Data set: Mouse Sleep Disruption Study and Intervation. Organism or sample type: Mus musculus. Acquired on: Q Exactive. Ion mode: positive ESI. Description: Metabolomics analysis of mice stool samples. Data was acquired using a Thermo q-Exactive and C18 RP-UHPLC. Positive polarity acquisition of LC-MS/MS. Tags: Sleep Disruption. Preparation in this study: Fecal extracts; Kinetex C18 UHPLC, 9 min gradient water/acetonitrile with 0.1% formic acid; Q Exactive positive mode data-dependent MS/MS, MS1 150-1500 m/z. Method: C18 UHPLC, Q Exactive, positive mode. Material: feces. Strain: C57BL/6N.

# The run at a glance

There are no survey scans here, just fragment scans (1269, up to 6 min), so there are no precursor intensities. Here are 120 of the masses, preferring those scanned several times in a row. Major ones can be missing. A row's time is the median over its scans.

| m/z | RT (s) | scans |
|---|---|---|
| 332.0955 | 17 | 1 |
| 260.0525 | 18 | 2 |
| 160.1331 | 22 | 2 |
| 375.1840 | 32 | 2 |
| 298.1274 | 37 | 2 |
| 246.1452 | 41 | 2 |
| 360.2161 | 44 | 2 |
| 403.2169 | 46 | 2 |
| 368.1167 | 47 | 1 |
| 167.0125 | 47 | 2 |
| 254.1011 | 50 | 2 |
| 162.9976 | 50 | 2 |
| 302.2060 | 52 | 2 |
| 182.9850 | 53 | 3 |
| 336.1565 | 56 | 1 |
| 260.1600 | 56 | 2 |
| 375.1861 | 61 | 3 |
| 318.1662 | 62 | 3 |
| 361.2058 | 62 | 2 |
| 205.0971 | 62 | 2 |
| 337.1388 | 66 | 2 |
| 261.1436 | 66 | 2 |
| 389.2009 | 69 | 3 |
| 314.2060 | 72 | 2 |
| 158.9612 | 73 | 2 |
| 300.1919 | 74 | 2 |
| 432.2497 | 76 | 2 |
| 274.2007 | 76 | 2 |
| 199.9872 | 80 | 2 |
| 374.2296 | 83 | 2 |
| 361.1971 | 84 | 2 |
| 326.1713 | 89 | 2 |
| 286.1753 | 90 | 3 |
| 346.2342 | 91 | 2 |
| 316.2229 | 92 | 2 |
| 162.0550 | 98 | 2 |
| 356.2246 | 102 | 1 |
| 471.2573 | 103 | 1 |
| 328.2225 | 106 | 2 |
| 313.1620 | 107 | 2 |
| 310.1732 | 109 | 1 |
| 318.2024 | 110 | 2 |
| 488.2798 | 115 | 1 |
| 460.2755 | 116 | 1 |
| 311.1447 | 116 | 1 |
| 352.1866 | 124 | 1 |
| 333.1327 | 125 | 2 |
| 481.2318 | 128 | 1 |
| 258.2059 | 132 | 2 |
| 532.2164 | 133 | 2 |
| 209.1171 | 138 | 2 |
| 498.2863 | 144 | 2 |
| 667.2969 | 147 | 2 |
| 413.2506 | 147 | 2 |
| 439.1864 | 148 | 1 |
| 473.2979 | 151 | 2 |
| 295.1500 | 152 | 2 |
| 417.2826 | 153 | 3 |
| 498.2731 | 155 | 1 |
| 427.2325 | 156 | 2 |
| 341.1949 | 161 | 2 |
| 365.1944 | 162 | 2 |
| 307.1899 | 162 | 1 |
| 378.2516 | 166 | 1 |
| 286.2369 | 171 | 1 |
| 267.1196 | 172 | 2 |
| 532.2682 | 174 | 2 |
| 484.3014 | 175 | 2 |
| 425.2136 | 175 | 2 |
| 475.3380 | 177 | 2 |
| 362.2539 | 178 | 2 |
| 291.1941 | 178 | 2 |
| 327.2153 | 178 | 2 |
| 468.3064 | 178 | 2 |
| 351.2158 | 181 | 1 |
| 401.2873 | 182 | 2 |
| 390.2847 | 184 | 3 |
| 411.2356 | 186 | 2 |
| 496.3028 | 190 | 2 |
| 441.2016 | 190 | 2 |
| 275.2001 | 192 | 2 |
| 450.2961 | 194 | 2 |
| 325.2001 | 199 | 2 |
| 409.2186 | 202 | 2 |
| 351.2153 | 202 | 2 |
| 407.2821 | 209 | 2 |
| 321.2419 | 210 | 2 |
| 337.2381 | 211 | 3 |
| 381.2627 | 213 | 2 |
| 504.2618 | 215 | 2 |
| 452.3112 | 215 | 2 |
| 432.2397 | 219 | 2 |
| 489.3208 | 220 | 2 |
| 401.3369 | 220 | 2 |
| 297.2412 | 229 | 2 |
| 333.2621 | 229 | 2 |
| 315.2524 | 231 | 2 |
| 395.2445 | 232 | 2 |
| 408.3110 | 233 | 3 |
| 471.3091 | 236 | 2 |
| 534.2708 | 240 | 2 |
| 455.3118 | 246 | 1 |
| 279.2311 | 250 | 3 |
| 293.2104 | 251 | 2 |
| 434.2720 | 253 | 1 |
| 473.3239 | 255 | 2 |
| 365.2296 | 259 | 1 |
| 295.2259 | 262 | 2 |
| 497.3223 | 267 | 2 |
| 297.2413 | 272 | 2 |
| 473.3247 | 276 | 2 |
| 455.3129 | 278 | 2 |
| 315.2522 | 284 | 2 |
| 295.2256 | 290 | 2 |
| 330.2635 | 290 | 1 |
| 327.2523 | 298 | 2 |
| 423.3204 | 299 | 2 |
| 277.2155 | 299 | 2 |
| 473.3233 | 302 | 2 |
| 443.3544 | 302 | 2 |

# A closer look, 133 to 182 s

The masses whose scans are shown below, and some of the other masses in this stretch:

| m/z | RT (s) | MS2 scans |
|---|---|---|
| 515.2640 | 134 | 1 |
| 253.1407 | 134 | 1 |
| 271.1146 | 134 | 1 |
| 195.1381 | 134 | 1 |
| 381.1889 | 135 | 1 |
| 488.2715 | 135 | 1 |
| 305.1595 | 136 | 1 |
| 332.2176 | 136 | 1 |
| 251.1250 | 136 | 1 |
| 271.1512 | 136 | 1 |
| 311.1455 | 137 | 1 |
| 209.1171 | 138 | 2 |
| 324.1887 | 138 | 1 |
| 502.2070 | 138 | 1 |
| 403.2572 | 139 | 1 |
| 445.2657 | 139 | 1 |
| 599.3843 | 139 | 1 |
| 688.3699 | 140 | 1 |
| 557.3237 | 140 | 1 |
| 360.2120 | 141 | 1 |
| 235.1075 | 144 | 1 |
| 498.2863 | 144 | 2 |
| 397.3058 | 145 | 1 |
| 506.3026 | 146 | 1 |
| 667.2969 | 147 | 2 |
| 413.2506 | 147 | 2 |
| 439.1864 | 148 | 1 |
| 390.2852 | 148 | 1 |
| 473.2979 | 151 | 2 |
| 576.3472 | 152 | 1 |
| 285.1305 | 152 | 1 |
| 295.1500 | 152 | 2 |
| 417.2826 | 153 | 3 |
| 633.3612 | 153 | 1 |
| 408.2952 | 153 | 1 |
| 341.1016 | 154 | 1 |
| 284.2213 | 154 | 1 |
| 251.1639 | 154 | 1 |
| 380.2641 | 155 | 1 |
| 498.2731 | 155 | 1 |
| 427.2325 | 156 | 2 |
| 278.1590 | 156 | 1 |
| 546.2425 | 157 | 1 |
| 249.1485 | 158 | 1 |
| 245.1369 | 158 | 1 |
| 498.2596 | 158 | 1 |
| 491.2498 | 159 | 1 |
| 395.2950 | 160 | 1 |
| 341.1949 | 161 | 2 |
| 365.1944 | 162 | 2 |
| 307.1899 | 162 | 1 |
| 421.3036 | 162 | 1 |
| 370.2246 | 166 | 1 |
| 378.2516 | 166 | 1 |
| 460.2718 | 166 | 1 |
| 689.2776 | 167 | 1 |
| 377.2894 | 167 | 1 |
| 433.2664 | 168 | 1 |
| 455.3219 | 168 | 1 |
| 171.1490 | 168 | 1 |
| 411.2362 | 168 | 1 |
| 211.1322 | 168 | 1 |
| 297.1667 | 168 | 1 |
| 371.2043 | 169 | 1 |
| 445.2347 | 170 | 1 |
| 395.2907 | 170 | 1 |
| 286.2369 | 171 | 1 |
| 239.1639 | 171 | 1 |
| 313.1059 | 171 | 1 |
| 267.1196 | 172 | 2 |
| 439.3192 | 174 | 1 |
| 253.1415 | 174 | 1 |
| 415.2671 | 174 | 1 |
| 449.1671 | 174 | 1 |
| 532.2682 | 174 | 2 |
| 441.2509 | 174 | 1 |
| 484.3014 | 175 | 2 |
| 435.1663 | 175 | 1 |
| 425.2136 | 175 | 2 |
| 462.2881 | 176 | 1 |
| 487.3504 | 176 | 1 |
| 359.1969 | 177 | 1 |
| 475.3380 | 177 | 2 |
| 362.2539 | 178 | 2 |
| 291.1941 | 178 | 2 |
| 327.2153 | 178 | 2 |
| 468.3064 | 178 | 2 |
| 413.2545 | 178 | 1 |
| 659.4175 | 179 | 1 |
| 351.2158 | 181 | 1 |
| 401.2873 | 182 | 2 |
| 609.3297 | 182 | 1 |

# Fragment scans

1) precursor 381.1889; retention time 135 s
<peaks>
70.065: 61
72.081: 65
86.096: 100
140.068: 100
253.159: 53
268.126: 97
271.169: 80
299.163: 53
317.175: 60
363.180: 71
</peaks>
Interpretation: Neutral losses: H2O to 363.180, CH2O2 + H2O to 317.175. By mass alone: 86.096 C5H12N+, 72.081 C4H10N+, 70.065 C4H8N+. Often a marker: 86.096 (leucine or isoleucine immonium), 70.065 (proline immonium); isomers are possible. Formula: undetermined. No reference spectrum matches.

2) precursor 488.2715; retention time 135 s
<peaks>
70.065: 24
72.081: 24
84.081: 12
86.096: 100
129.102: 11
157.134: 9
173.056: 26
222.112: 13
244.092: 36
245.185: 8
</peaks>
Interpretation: Ion formula probably C21H38N5O8+. Estimated probability 0.61.
Peak assignments:
- 70.065 C4H8N+
- 72.081 C4H10N+
- 84.081 C5H10N+
- 86.096 C5H12N+
- 129.102 C6H13N2O+
- 157.134 C8H17N2O+
- 173.056 C6H9N2O4+
- 222.112 C12H16NO3+
- 244.092 C9H14N3O5+
- 245.185 C12H25N2O3+

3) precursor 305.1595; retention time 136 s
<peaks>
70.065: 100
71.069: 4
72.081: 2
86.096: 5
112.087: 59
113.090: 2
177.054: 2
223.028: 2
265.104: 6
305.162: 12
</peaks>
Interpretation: Ion formula probably C15H21N4O3+. Estimated probability 0.54.
Peak assignments:
- 70.065 C4H8N+
- 86.096 C5H12N+
- 112.087 C5H10N3+ (loss of C10H11NO3)
- 305.162 C15H21N4O3+ (precursor)
Chance of each structure for C15H20N4O3 [M+H]+:
- COc1cc(C=CC(=O)NC2CCCN2C(=N)N)ccc1O (in silico) (0.13)
- other (0.87)

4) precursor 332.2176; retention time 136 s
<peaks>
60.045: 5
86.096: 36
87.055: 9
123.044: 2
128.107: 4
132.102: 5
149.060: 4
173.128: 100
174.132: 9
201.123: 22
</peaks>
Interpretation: Likely formula C15H29N3O5 ([M+H]+, ion C15H30N3O5+). Estimated probability 0.99. Class: Carboxylic acids and derivatives.
Peak assignments:
- 60.045 C2H6NO+
- 86.096 C5H12N+
- 87.055 C3H7N2O+
- 128.107 C7H14NO+
- 132.102 C6H14NO2+
- 173.128 C8H17N2O2+ (loss of C7H13NO3)
- 201.123 C9H17N2O3+ (loss of C6H13NO2)
Chance of each structure for C15H29N3O5 [M+H]+:
- Ser-Ile-Ile, CCC(C)C(NC(=O)C(NC(=O)C(N)CO)C(C)CC)C(=O)O (0.16)
- Ser-Ile-Leu, CCC(C)C(NC(=O)C(N)CO)C(=O)NC(CC(C)C)C(=O)O (0.10)
- Ser-Leu-Leu, CC(C)CC(NC(=O)C(CC(C)C)NC(=O)C(N)CO)C(=O)O (0.04)
- Ser-Leu-Ile, CCC(C)C(NC(=O)C(CC(C)C)NC(=O)C(N)CO)C(=O)O (0.04)
- other (0.66)

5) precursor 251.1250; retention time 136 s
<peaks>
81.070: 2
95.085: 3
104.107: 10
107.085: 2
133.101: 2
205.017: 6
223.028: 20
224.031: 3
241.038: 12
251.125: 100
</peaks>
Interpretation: By mass alone: 107.085 C8H11+, 104.107 C5H14NO+, 95.085 C7H11+, 81.070 C6H9+. Often a marker: 104.107 (choline); isomers are possible. Formula: undetermined. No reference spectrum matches.

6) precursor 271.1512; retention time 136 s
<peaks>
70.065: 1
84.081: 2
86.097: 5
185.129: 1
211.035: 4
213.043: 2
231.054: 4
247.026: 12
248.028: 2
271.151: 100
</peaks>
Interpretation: By mass alone: 86.097 C5H12N+, 84.081 C5H10N+, 70.065 C4H8N+. Often a marker: 86.097 (leucine or isoleucine immonium), 84.081 (lysine or pipecolate immonium); isomers are possible. Formula: undetermined. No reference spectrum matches.

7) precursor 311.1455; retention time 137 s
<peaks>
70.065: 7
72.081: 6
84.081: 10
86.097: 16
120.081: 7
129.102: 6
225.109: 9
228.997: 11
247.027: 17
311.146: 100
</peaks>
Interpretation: By mass alone: 120.081 C8H10N+, 86.097 C5H12N+, 84.081 C5H10N+, 72.081 C4H10N+, 70.065 C4H8N+. Often a marker: 120.081 (phenylalanine immonium), 86.097 (leucine or isoleucine immonium), 84.081 (lysine or pipecolate immonium); isomers are possible. Formula: undetermined. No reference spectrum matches.

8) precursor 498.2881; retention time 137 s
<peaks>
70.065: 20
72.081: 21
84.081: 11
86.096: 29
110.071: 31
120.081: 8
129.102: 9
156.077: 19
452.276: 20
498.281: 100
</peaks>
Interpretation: By mass alone: 120.081 C8H10N+, 86.096 C5H12N+, 84.081 C5H10N+, 72.081 C4H10N+, 70.065 C4H8N+. Often a marker: 120.081 (phenylalanine immonium), 86.096 (leucine or isoleucine immonium), 84.081 (lysine or pipecolate immonium); isomers are possible. Formula: undetermined. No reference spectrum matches.

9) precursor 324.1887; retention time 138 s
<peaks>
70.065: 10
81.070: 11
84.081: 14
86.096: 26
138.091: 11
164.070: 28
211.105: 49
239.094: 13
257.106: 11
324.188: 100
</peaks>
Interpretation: Likely formula C14H27N3O4 ([M+Na]+, ion C14H27N3NaO4+). Estimated probability 0.74.
Peak assignments:
- 70.065 C4H8N+
- 81.070 C6H9+
- 84.081 C5H10N+
- 86.096 C5H12N+
- 138.091 C8H12NO+ (loss of C6H15N2NaO3)
- 164.070 C9H10NO2+
- 211.105 C8H16N2NaO3+ (loss of C6H11NO)
- 324.188 C14H27N3NaO4+ (precursor)

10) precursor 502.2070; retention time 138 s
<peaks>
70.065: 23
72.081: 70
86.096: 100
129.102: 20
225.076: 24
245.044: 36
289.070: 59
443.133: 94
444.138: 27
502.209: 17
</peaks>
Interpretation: Neutral losses: C3H9N to 443.133. By mass alone: 86.096 C5H12N+, 72.081 C4H10N+, 70.065 C4H8N+. Often a marker: 86.096 (leucine or isoleucine immonium), 70.065 (proline immonium); isomers are possible. Formula: undetermined. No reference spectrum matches.

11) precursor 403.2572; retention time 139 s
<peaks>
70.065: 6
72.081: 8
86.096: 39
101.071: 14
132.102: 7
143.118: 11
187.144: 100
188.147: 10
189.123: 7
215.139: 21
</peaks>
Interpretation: Ion formula probably C18H35N4O6+. Estimated probability 0.59.
Peak assignments:
- 70.065 C4H8N+
- 72.081 C4H10N+
- 86.096 C5H12N+
- 101.071 C4H9N2O+
- 132.102 C6H14NO2+
- 143.118 C7H15N2O+
- 187.144 C9H19N2O2+
- 189.123 C8H17N2O3+
- 215.139 C10H19N2O3+ (loss of C8H16N2O3)

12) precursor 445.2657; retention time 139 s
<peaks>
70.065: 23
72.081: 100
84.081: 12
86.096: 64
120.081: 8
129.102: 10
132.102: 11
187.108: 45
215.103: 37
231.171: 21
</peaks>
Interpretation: Likely formula C20H36N4O7 ([M+H]+, ion C20H37N4O7+). A better scan would help confirm this. Estimated probability 0.91.
Peak assignments:
- 70.065 C4H8N+
- 72.081 C4H10N+
- 84.081 C5H10N+
- 86.096 C5H12N+
- 120.081 C8H10N+
- 129.102 C6H13N2O+
- 132.102 C6H14NO2+
- 187.108 C8H15N2O3+
- 215.103 C9H15N2O4+
- 231.171 C11H23N2O3+

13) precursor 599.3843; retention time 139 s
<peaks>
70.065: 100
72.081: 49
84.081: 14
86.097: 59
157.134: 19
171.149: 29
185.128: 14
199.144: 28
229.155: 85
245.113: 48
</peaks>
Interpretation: By mass alone: 86.097 C5H12N+, 84.081 C5H10N+, 72.081 C4H10N+, 70.065 C4H8N+. Often a marker: 86.097 (leucine or isoleucine immonium), 70.065 (proline immonium); isomers are possible. Formula: undetermined. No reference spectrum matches.

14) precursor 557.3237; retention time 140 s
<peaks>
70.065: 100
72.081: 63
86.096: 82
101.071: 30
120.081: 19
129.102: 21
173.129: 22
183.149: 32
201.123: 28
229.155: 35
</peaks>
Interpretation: By mass alone: 120.081 C8H10N+, 101.071 C4H9N2O+, 86.096 C5H12N+, 72.081 C4H10N+, 70.065 C4H8N+. Often a marker: 120.081 (phenylalanine immonium), 86.096 (leucine or isoleucine immonium), 70.065 (proline immonium); isomers are possible. Formula: undetermined. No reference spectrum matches.

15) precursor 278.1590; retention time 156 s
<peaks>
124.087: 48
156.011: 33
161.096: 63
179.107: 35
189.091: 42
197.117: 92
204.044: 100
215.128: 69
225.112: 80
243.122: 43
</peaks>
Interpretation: Composition C12H24NO6+; not identified further. Estimated probability 0.97.
Peak assignments:
- 161.096 C11H13O+
- 179.107 C11H15O2+
- 189.091 C12H13O2+
- 197.117 C11H17O3+
- 215.128 C11H19O4+ (loss of CH5NO2)
- 225.112 C12H17O4+ (loss of 2 H2O + NH3)
- 243.122 C12H19O5+ (loss of H2O + NH3)

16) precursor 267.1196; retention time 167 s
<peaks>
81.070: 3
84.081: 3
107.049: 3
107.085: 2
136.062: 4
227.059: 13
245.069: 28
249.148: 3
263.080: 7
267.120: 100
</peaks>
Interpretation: By mass alone: 107.085 C8H11+, 84.081 C5H10N+, 81.070 C6H9+. Formula: undetermined. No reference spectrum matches.

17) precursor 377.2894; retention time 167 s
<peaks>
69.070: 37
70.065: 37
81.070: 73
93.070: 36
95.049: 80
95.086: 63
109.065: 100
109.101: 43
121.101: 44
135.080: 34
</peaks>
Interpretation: By mass alone: 121.101 C9H13+, 109.101 C8H13+, 95.086 C7H11+, 93.070 C7H9+, 81.070 C6H9+, 70.065 C4H8N+, 69.070 C5H9+. Often a marker: 70.065 (proline immonium); isomers are possible. Formula: undetermined. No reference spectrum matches.

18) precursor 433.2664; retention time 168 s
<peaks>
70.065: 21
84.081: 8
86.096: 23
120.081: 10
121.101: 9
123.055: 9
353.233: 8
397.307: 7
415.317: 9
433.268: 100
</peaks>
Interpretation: Ion formula probably C24H37N2O5+. A better scan would help confirm this. Estimated probability 0.71.
Peak assignments:
- 70.065 C4H8N+
- 84.081 C5H10N+
- 86.096 C5H12N+
- 120.081 C8H10N+
- 121.101 C9H13+
- 123.055 C6H7N2O+
- 353.233 C20H33O5+ (loss of C4H4N2)
- 433.268 C24H37N2O5+ (precursor)

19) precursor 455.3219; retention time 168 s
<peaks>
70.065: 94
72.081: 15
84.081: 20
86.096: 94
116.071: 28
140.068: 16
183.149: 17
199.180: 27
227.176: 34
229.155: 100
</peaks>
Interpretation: By mass alone: 116.071 C5H10NO2+, 86.096 C5H12N+, 84.081 C5H10N+, 72.081 C4H10N+, 70.065 C4H8N+. Often a marker: 86.096 (leucine or isoleucine immonium), 84.081 (lysine or pipecolate immonium), 70.065 (proline immonium); isomers are possible. Tentative formulas, best first: C23H43N4O5+, score 0.11. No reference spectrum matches.

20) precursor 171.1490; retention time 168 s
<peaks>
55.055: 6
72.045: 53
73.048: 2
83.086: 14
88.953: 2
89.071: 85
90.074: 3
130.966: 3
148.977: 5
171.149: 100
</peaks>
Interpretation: Likely formula C9H18N2O ([M+H]+, ion C9H19N2O+). Estimated probability 0.90.
Peak assignments:
- 55.055 C4H7+ (loss of C5H12N2O)
- 72.045 C3H6NO+ (loss of C6H13N)
- 83.086 C6H11+ (loss of C3H8N2O)
- 89.071 C3H9N2O+ (loss of C6H10)
- 171.149 C9H19N2O+ (precursor)
Chance of each structure for C9H18N2O [M+H]+:
- 3-Cyclohexyl-1,1-dimethylurea, CN(C)C(=O)NC1CCCCC1 (0.28)
- other (0.72)

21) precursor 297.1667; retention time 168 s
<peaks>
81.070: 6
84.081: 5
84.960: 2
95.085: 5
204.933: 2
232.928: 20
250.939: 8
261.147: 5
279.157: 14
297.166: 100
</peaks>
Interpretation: Neutral losses: H2O to 279.157, 2 H2O to 261.147. By mass alone: 95.085 C7H11+, 84.081 C5H10N+, 81.070 C6H9+. Often a marker: 84.081 (lysine or pipecolate immonium); isomers are possible. Formula: undetermined. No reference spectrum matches.

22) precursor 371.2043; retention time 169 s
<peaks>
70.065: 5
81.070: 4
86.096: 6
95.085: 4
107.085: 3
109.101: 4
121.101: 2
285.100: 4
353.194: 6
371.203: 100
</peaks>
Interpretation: Neutral losses: H2O to 353.194. By mass alone: 121.101 C9H13+, 109.101 C8H13+, 107.085 C8H11+, 95.085 C7H11+, 86.096 C5H12N+, 81.070 C6H9+, 70.065 C4H8N+. Often a marker: 86.096 (leucine or isoleucine immonium), 70.065 (proline immonium); isomers are possible. Formula: undetermined. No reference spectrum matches.

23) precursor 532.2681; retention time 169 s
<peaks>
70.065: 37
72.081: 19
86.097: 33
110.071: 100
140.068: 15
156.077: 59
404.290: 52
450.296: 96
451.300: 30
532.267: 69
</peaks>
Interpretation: By mass alone: 86.097 C5H12N+, 72.081 C4H10N+, 70.065 C4H8N+. Often a marker: 86.097 (leucine or isoleucine immonium), 70.065 (proline immonium); isomers are possible. Formula: undetermined. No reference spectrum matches.

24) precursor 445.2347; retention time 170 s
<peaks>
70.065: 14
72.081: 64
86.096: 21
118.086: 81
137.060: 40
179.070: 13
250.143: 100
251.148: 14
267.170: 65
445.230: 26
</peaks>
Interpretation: Tentatively JBIR-94, COc1cc(CCC(=O)NCCCCNC(=O)CCc2ccc(O)c(OC)c2)ccc1O (C24H32N2O6, [M+H]+). Estimated probability 0.65. Class: Phenols.
Peak assignments:
- 70.065 C4H8N+
- 72.081 C4H10N+
- 86.096 C5H12N+
- 118.086 C5H12NO2+
- 137.060 C8H9O2+
- 179.070 C10H11O3+
- 250.143 C14H20NO3+ (loss of C10H13NO3)
- 267.170 C14H23N2O3+ (loss of C10H10O3)
- 445.230 C24H33N2O6+ (precursor)
Chance of each structure for C24H32N2O6 [M+H]+:
- JBIR-94, COc1cc(CCC(=O)NCCCCNC(=O)CCc2ccc(O)c(OC)c2)ccc1O (0.65)
- other (0.35)

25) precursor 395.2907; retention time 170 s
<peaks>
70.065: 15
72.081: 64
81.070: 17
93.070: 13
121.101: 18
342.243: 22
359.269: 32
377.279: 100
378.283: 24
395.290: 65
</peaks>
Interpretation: Likely formula C22H38N2O4 ([M+H]+, ion C22H39N2O4+). Estimated probability 0.88.
Peak assignments:
- 70.065 C4H8N+
- 72.081 C4H10N+
- 81.070 C6H9+
- 93.070 C7H9+
- 121.101 C9H13+
- 342.243 C22H32NO2+ (loss of 2 H2O + NH3)
- 359.269 C22H35N2O2+ (loss of 2 H2O)
- 377.279 C22H37N2O3+ (loss of H2O)
- 395.290 C22H39N2O4+ (precursor)

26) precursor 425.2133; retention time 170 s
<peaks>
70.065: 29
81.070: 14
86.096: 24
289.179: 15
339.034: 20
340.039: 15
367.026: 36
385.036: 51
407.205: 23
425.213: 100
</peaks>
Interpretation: Neutral losses: H2O to 407.205. By mass alone: 86.096 C5H12N+, 81.070 C6H9+, 70.065 C4H8N+. Often a marker: 86.096 (leucine or isoleucine immonium), 70.065 (proline immonium); isomers are possible. Formula: undetermined. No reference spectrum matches.

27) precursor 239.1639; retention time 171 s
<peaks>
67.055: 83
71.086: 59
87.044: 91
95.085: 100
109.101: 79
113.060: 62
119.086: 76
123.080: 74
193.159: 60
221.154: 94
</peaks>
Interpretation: Neutral losses: H2O to 221.154, CH2O2 to 193.159. By mass alone: 119.086 C9H11+, 109.101 C8H13+, 95.085 C7H11+, 87.044 C4H7O2+, 71.086 C5H11+, 67.055 C5H7+. Formula: undetermined. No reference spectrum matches.

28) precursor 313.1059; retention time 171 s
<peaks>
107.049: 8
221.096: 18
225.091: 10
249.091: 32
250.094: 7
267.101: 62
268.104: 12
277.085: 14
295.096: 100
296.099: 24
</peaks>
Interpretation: Likely formula C18H16O5 ([M+H]+, ion C18H17O5+). Estimated probability 0.89.
Peak assignments:
- 107.049 C7H7O+
- 221.096 C16H13O+ (loss of C2H4O4)
- 225.091 C15H13O2+ (loss of C3H4O3)
- 249.091 C17H13O2+ (loss of CH2O2 + H2O)
- 267.101 C17H15O3+ (loss of CH2O2)
- 277.085 C18H13O3+ (loss of 2 H2O)
- 295.096 C18H15O4+ (loss of H2O)

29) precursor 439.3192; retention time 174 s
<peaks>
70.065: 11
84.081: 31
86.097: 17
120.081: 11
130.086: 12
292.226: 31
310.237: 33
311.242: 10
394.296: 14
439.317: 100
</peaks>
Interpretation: Neutral losses: CH3NO to 394.296. By mass alone: 120.081 C8H10N+, 86.097 C5H12N+, 84.081 C5H10N+, 70.065 C4H8N+. Often a marker: 120.081 (phenylalanine immonium), 86.097 (leucine or isoleucine immonium), 84.081 (lysine or pipecolate immonium); isomers are possible. Formula: undetermined. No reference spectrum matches.

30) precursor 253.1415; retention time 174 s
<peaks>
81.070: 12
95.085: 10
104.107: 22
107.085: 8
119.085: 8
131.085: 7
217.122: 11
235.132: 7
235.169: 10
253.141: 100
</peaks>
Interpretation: Neutral losses: H2O to 235.132. By mass alone: 131.085 C10H11+, 119.085 C9H11+, 107.085 C8H11+, 104.107 C5H14NO+, 95.085 C7H11+, 81.070 C6H9+. Often a marker: 104.107 (choline); isomers are possible. Formula: undetermined. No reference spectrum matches.

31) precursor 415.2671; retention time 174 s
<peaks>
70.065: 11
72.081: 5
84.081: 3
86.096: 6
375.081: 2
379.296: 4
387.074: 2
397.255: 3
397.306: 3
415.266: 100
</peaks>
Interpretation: Neutral losses: H2O to 397.255. By mass alone: 86.096 C5H12N+, 84.081 C5H10N+, 72.081 C4H10N+, 70.065 C4H8N+. Often a marker: 86.096 (leucine or isoleucine immonium), 84.081 (lysine or pipecolate immonium), 70.065 (proline immonium); isomers are possible. Formula: undetermined. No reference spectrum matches.

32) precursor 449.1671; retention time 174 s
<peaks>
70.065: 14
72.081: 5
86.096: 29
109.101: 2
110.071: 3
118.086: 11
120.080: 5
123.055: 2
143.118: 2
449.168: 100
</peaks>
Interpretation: Likely formula C23H26N2O6 ([M+Na]+, ion C23H26N2NaO6+). This ion alone may not settle the call. Estimated probability 0.81.
Peak assignments:
- 70.065 C4H8N+
- 72.081 C4H10N+
- 86.096 C5H12N+
- 109.101 C8H13+
- 118.086 C5H12NO2+
- 120.080 C8H10N+
- 123.055 C6H7N2O+
- 143.118 C7H15N2O+
- 449.168 C23H26N2NaO6+ (precursor)

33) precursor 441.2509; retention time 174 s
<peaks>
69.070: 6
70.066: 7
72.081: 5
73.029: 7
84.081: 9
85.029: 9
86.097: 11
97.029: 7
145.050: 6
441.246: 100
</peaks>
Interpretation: By mass alone: 86.097 C5H12N+, 85.029 C4H5O2+, 84.081 C5H10N+, 73.029 C3H5O2+, 72.081 C4H10N+, 70.066 C4H8N+, 69.070 C5H9+. Often a marker: 86.097 (leucine or isoleucine immonium), 84.081 (lysine or pipecolate immonium), 70.066 (proline immonium); isomers are possible. Tentative formulas, best first: C22H38N2O5P+, score 0.08. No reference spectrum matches.

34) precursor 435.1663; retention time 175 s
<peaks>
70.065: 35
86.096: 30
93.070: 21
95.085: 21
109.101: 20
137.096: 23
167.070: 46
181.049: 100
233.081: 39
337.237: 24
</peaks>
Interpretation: By mass alone: 109.101 C8H13+, 95.085 C7H11+, 93.070 C7H9+, 86.096 C5H12N+, 70.065 C4H8N+. Often a marker: 86.096 (leucine or isoleucine immonium), 70.065 (proline immonium); isomers are possible. Formula: undetermined. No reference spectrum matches.

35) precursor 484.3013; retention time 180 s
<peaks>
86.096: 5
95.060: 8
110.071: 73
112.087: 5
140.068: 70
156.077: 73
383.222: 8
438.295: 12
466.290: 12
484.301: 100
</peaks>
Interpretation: Likely formula C24H41N3O7 ([M+H]+, ion C24H42N3O7+). A better scan would help confirm this. Estimated probability 0.72.
Peak assignments:
- 86.096 C5H12N+
- 95.060 C5H7N2+
- 110.071 C5H8N3+
- 112.087 C5H10N3+
- 156.077 C6H10N3O2+
- 383.222 C22H29N3O3+•
- 438.295 C23H40N3O5+ (loss of CH2O2)
- 466.290 C24H40N3O6+ (loss of H2O)
- 484.301 C24H42N3O7+ (precursor)

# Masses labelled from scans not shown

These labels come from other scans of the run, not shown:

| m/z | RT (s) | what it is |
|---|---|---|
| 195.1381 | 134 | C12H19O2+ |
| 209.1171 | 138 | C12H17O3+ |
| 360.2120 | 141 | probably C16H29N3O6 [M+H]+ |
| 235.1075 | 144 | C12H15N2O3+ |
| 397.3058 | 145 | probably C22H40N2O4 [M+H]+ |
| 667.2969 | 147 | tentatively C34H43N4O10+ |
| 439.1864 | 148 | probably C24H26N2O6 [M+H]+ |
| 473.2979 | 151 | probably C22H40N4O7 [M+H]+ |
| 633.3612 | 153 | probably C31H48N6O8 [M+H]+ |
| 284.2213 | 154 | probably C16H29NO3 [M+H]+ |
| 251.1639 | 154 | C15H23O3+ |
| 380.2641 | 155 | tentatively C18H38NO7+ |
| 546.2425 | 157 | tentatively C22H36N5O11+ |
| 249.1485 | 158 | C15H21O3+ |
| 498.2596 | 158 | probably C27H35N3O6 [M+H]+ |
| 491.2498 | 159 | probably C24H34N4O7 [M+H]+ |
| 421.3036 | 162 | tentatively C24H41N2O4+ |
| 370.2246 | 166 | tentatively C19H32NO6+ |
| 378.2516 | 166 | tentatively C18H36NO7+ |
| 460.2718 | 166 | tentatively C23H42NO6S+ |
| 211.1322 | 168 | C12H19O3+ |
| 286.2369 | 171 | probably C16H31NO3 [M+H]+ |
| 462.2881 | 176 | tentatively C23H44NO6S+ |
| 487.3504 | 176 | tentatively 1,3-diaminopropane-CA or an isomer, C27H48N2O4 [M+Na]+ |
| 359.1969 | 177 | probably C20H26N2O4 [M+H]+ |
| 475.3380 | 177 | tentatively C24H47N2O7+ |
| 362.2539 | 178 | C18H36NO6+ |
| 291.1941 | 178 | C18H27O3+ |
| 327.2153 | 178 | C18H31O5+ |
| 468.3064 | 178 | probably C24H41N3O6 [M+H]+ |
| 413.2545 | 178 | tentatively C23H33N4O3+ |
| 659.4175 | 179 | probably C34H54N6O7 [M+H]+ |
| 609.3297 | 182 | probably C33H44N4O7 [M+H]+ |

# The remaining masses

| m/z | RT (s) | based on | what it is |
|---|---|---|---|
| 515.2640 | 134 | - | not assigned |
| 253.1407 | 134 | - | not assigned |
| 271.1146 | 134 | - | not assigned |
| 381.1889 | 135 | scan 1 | not assigned |
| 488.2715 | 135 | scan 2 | tentatively C21H38N5O8+ |
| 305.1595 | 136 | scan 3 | tentatively C15H21N4O3+ |
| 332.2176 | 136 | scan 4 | probably C15H29N3O5 [M+H]+ |
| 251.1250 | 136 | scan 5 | not assigned |
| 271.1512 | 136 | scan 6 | not assigned |
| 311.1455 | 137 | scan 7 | not assigned |
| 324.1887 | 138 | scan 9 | probably C14H27N3O4 [M+Na]+ |
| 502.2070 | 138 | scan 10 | not assigned |
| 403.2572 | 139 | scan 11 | tentatively C18H35N4O6+ |
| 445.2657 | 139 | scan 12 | probably C20H36N4O7 [M+H]+ |
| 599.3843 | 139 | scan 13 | not assigned |
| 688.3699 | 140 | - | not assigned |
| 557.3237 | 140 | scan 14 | not assigned |
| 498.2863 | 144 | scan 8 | not assigned |
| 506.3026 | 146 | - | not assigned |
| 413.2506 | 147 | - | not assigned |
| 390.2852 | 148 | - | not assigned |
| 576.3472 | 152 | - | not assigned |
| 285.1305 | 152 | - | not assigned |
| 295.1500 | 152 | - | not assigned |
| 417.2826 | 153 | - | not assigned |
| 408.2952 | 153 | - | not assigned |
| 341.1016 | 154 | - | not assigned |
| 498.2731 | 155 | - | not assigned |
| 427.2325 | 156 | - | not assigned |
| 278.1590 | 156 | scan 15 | C12H24NO6+ |
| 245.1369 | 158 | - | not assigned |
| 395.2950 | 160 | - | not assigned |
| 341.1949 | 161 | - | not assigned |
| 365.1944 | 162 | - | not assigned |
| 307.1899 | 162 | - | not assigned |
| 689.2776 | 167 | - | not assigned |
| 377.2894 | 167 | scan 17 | not assigned |
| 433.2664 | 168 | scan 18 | tentatively C24H37N2O5+ |
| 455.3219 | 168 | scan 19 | not assigned |
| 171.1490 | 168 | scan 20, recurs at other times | probably C9H18N2O [M+H]+ (perhaps background, or a peak's tail) |
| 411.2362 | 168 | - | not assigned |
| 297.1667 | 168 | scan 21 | not assigned |
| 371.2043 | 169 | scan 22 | not assigned |
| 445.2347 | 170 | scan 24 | tentatively JBIR-94, C24H32N2O6 [M+H]+ |
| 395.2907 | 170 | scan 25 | probably C22H38N2O4 [M+H]+ |
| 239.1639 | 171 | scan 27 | not assigned |
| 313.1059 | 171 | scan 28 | probably C18H16O5 [M+H]+ |
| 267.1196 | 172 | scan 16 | not assigned |
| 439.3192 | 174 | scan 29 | not assigned |
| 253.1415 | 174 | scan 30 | not assigned |
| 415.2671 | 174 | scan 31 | not assigned |
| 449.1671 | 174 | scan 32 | probably C23H26N2O6 [M+Na]+ |
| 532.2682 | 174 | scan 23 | not assigned |
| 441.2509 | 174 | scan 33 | not assigned |
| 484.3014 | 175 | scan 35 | probably C24H41N3O7 [M+H]+ |
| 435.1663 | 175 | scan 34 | not assigned |
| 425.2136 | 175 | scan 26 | not assigned |
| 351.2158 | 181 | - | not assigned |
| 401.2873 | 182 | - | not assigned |